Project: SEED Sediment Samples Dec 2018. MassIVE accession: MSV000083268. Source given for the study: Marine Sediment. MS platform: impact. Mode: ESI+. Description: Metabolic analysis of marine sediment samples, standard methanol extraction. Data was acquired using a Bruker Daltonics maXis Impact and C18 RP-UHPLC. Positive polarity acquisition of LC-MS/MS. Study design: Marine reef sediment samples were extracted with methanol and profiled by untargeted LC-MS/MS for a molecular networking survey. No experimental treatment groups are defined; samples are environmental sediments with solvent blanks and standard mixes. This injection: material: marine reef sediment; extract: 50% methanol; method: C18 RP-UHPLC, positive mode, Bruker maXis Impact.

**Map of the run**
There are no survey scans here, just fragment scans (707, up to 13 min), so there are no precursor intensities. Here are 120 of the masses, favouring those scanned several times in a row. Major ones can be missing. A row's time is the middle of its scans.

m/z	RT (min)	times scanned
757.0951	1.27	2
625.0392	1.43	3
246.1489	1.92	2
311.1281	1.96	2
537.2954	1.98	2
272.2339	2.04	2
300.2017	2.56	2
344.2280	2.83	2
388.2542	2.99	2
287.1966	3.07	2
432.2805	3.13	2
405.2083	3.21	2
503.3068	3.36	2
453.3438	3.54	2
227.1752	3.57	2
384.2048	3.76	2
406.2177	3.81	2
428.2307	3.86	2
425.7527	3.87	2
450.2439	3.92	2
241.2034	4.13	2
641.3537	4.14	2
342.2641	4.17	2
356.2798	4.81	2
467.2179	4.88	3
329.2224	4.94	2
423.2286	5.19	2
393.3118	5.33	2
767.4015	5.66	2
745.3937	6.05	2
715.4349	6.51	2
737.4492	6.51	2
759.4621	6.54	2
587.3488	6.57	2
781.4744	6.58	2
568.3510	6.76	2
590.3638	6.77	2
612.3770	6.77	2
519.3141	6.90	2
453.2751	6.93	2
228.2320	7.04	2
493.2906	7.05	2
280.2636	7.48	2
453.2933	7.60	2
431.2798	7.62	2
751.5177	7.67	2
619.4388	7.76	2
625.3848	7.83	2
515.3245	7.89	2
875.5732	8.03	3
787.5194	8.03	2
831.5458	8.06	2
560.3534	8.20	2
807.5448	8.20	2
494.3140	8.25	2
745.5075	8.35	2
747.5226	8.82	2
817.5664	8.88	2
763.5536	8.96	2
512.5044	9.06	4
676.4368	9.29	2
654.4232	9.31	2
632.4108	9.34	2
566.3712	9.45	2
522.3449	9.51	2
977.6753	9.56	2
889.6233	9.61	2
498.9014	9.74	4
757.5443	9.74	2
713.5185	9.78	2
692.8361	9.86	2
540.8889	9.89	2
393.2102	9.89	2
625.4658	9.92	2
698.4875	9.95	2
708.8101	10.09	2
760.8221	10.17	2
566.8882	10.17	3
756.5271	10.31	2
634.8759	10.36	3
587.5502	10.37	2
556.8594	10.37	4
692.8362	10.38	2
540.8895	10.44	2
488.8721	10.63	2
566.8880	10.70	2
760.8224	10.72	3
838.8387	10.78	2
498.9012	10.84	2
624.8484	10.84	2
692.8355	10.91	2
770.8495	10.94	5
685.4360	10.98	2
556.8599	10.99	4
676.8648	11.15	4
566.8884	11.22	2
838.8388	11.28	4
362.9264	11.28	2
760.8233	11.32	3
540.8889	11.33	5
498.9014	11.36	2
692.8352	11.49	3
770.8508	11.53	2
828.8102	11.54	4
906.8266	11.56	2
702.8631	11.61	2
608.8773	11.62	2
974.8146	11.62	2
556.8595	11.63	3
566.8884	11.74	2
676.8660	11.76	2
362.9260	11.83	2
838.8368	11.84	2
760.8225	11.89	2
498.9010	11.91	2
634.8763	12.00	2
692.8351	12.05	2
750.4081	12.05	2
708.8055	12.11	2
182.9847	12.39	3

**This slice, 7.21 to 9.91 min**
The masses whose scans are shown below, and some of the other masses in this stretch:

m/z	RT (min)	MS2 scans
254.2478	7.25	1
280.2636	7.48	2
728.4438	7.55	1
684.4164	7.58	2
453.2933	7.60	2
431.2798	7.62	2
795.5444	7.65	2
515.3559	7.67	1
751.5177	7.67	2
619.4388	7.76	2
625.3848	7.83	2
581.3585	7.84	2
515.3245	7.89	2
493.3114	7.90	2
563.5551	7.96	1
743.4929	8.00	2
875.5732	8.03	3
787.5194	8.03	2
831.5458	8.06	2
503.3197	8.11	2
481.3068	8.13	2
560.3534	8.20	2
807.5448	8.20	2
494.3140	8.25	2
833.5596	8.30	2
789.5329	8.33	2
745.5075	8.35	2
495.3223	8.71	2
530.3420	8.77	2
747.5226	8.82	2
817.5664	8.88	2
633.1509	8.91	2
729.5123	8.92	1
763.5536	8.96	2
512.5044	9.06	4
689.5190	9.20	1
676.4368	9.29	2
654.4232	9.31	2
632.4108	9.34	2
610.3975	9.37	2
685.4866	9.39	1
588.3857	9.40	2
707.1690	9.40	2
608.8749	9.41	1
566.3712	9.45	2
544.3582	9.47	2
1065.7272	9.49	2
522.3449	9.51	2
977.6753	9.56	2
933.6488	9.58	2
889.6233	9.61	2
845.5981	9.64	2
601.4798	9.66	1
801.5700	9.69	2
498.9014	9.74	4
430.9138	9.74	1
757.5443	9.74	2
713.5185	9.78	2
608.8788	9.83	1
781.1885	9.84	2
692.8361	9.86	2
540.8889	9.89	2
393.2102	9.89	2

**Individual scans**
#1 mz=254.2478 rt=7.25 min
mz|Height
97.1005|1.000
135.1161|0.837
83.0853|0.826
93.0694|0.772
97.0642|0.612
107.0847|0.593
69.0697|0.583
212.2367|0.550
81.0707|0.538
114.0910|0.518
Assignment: Ion C16H32NO+, likely [M+H]+ of C16H31NO; structure open. Confidence 0.73. Likely class: Fatty Acyls.
Fragment ions: 69.0697 = C5H9+ | 81.0707 = C6H9+ | 83.0853 = C6H11+ | 93.0694 = C7H9+ | 97.0642 = C6H9O+ | 97.1005 = C7H13+ | 107.0847 = C8H11+ | 114.0910 = C6H12NO+ | 135.1161 = C10H15+ | 212.2367 = C14H30N+ (loss of C2H2O)

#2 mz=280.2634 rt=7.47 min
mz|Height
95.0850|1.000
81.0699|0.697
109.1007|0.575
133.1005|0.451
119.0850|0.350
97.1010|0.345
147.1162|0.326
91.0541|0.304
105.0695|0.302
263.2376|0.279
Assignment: A weak lead: FA 18:2 amide, C18H33NO, [M+H]+. Confidence 0.56.
Fragment ions: 81.0699 = C6H9+ | 91.0541 = C7H7+ | 95.0850 = C7H11+ | 97.1010 = C7H13+ | 105.0695 = C8H9+ | 109.1007 = C8H13+ | 119.0850 = C9H11+ | 133.1005 = C10H13+ | 147.1162 = C11H15+ | 263.2376 = C18H31O+ (loss of NH3)

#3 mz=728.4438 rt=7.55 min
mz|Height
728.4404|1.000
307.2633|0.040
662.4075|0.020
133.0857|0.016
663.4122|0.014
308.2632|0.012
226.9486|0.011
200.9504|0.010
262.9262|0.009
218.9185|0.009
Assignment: Low-mass fragments fit 133.0857 C6H13O3+. Possible markers: 133.0857 (polyethylene glycol unit).

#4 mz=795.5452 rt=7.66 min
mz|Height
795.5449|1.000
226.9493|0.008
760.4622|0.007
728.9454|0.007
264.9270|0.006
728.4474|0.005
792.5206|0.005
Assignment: Best ion formula, uncertain: C39H80NaO14+. This ion alone may not settle the call.

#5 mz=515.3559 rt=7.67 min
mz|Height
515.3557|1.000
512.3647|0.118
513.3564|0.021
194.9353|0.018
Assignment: Best ion formula, uncertain: C26H52NaO8+. This scan alone may not settle the call.

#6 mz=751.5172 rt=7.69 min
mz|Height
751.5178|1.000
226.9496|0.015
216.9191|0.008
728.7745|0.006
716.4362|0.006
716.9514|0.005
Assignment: Best ion formula, uncertain: C37H76NaO13+. This ion alone may not settle the call.

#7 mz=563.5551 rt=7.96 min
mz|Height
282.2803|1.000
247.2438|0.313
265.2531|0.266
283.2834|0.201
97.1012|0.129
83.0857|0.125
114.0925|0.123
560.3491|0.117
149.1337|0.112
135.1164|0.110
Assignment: Possibly a dimer of the ion at 282.2803. Low-mass fragments fit 135.1164 C10H15+, 97.1012 C7H13+, 83.0857 C6H11+.

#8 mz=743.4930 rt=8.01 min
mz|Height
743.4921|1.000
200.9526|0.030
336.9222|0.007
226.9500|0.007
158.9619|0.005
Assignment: Ion formula C38H72NaO12+; adduct and structure open. This ion alone may not settle the call.

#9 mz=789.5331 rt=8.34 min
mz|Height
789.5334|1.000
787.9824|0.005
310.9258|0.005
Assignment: Ion formula C40H78NaO13+; adduct and structure open. This ion alone may not settle the call.

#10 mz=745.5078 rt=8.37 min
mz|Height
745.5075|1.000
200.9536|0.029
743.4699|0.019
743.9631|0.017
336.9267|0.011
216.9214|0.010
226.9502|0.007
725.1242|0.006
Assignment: Best ion formula, uncertain: C38H74NaO12+. This ion alone may not settle the call.

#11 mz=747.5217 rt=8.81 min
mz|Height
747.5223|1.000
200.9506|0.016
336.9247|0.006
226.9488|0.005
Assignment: Best ion formula, uncertain: C38H76NaO12+. This scan alone may not settle the call. Confidence 0.69.
Chance of each structure for C38H76O12 [M+Na]+: CCCCCCCCCCCCCCCCCC(=O)OCCOCCOCCOCCOCCOCCOCCOCCOCCOCCO (26%) | none of these (74%)

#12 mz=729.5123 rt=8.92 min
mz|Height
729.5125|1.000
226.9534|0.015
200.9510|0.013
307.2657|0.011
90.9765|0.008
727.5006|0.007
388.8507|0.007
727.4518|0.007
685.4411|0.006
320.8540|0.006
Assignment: Best ion formula, uncertain: C38H74NaO11+. This ion alone may not settle the call.

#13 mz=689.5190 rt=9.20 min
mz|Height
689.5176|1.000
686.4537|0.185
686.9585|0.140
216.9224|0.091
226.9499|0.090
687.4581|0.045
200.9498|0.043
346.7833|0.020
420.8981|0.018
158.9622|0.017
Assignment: Likely inorganic or metal-containing ion. Confidence 0.80.

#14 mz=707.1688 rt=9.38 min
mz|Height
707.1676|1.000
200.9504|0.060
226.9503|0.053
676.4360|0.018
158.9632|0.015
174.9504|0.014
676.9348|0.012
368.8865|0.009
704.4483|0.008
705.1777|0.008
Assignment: Likely siloxane background ion. This scan alone may not settle the call. Confidence 0.93.

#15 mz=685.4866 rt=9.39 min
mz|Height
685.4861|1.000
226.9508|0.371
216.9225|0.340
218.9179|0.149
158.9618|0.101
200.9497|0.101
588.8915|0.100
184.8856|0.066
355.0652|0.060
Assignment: Likely siloxane background ion. This scan alone may not settle the call. Confidence 0.93.

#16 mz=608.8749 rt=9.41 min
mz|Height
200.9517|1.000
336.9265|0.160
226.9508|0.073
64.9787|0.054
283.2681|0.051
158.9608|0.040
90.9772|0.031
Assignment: Likely inorganic or metal-containing ion. Confidence 0.80.

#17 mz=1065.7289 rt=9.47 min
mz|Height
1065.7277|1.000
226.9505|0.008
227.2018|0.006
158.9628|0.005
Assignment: Best ion formula, uncertain: C56H105O18+. This ion alone may not settle the call.

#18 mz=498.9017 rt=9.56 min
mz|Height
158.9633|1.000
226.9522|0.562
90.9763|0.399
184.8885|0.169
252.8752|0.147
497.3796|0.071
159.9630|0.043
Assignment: Likely salt cluster ion. Confidence 0.80.

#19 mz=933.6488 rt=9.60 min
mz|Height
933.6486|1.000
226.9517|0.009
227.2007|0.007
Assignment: Best ion formula, uncertain: C48H94NaO15+. This ion alone may not settle the call.

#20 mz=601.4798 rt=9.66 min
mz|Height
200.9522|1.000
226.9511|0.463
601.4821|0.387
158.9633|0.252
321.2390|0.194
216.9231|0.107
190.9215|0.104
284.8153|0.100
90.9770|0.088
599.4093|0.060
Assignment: Best ion formula, uncertain: C36H66NaO5+. This scan alone may not settle the call. Much of the strong signal is not assigned to this ion.

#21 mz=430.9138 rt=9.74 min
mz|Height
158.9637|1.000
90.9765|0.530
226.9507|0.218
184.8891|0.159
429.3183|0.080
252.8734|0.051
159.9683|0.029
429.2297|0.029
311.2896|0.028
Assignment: Likely salt cluster ion. Confidence 0.84.

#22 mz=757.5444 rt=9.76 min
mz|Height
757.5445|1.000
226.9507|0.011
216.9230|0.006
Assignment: Best ion formula, uncertain: C40H78NaO11+. This ion alone may not settle the call.

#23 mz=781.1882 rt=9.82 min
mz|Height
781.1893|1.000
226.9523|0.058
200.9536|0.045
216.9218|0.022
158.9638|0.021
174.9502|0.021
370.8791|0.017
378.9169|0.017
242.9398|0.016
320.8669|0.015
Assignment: Likely siloxane background ion. This scan alone may not settle the call. Confidence 0.93.

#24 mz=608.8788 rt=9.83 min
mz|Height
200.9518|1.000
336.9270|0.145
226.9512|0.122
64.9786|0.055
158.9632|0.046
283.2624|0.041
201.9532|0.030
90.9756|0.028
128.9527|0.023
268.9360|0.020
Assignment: Likely inorganic or metal-containing ion. Confidence 0.80.

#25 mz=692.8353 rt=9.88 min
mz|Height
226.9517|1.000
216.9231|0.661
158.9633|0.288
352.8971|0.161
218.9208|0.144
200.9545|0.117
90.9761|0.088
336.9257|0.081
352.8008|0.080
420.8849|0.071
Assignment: Likely inorganic or metal-containing ion. Confidence 0.80.

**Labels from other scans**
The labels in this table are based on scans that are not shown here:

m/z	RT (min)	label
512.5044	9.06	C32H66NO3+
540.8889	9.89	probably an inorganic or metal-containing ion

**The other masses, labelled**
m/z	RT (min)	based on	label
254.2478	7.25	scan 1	probably C16H31NO [M+H]+
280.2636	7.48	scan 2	tentatively FA 18:2 amide, C18H33NO [M+H]+
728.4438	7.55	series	probably an ethoxylated polymer, one of a series 44.026 Da apart in neutral mass
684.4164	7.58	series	probably an ethoxylated polymer, one of a series 44.026 Da apart in neutral mass
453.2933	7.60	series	probably an ethoxylated polymer, one of a series 44.026 Da apart in neutral mass
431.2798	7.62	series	probably an ethoxylated polymer, one of a series 44.026 Da apart in neutral mass
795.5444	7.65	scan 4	tentatively C39H80NaO14+
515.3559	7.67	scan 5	tentatively C26H52NaO8+
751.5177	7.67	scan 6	tentatively C37H76NaO13+
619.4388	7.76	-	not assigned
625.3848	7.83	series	probably an ethoxylated polymer, one of a series 44.026 Da apart in neutral mass
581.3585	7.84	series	probably an ethoxylated polymer, one of a series 44.026 Da apart in neutral mass
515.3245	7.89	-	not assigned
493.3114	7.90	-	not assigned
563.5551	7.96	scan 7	not assigned
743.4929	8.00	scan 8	probably C38H72NaO12+, in a PEG-type series, so probably a contaminant
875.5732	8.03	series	probably an ethoxylated polymer, one of a series 44.026 Da apart in neutral mass
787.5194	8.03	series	probably an ethoxylated polymer, one of a series 44.026 Da apart in neutral mass
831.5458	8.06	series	probably an ethoxylated polymer, one of a series 44.026 Da apart in neutral mass
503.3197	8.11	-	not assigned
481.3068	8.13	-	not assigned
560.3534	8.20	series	probably an ethoxylated polymer, one of a series 44.026 Da apart in neutral mass
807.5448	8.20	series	probably an ethoxylated polymer, one of a series 44.026 Da apart in neutral mass
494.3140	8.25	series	probably an ethoxylated polymer, one of a series 44.026 Da apart in neutral mass
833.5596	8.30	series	probably an ethoxylated polymer, one of a series 44.026 Da apart in neutral mass
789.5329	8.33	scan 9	probably C40H78NaO13+, in a PEG-type series, so probably a contaminant
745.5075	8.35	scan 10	tentatively C38H74NaO12+, in a PEG-type series, so probably a contaminant
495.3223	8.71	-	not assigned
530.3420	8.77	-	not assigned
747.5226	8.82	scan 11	tentatively C38H76NaO12+
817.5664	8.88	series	probably an ethoxylated polymer, one of a series 44.026 Da apart in neutral mass
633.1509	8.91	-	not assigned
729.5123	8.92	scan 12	tentatively C38H74NaO11+, in a PEG-type series, so probably a contaminant
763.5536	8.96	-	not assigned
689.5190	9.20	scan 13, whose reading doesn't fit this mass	not assigned
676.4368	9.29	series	probably an ethoxylated polymer, one of a series 44.026 Da apart in neutral mass
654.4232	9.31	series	probably an ethoxylated polymer, one of a series 44.026 Da apart in neutral mass
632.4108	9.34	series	probably an ethoxylated polymer, one of a series 44.026 Da apart in neutral mass
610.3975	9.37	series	probably an ethoxylated polymer, one of a series 44.026 Da apart in neutral mass
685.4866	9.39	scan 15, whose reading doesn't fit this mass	not assigned
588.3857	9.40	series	probably an ethoxylated polymer, one of a series 44.026 Da apart in neutral mass
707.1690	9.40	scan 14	probably a siloxane background ion
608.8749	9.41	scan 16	probably an inorganic or metal-containing ion
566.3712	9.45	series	probably an ethoxylated polymer, one of a series 44.026 Da apart in neutral mass
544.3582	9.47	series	probably an ethoxylated polymer, one of a series 44.026 Da apart in neutral mass
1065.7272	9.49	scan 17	tentatively C56H105O18+, in a PEG-type series, so probably a contaminant
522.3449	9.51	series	probably an ethoxylated polymer, one of a series 44.026 Da apart in neutral mass
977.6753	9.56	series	probably an ethoxylated polymer, one of a series 44.026 Da apart in neutral mass
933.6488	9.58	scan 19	tentatively C48H94NaO15+, in a PEG-type series, so probably a contaminant
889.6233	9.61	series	probably an ethoxylated polymer, one of a series 44.026 Da apart in neutral mass
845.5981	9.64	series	probably an ethoxylated polymer, one of a series 44.026 Da apart in neutral mass
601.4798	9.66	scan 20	tentatively C36H66NaO5+ (the spectrum may be mixed)
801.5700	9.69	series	probably an ethoxylated polymer, one of a series 44.026 Da apart in neutral mass
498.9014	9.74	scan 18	probably a salt cluster ion
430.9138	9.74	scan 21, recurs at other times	probably a salt cluster ion (perhaps background, or a peak's tail)
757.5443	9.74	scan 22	tentatively C40H78NaO11+, in a PEG-type series, so probably a contaminant
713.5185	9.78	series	probably an ethoxylated polymer, one of a series 44.026 Da apart in neutral mass
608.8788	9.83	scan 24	probably an inorganic or metal-containing ion
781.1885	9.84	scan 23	probably a siloxane background ion
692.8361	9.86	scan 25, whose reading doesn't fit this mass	not assigned
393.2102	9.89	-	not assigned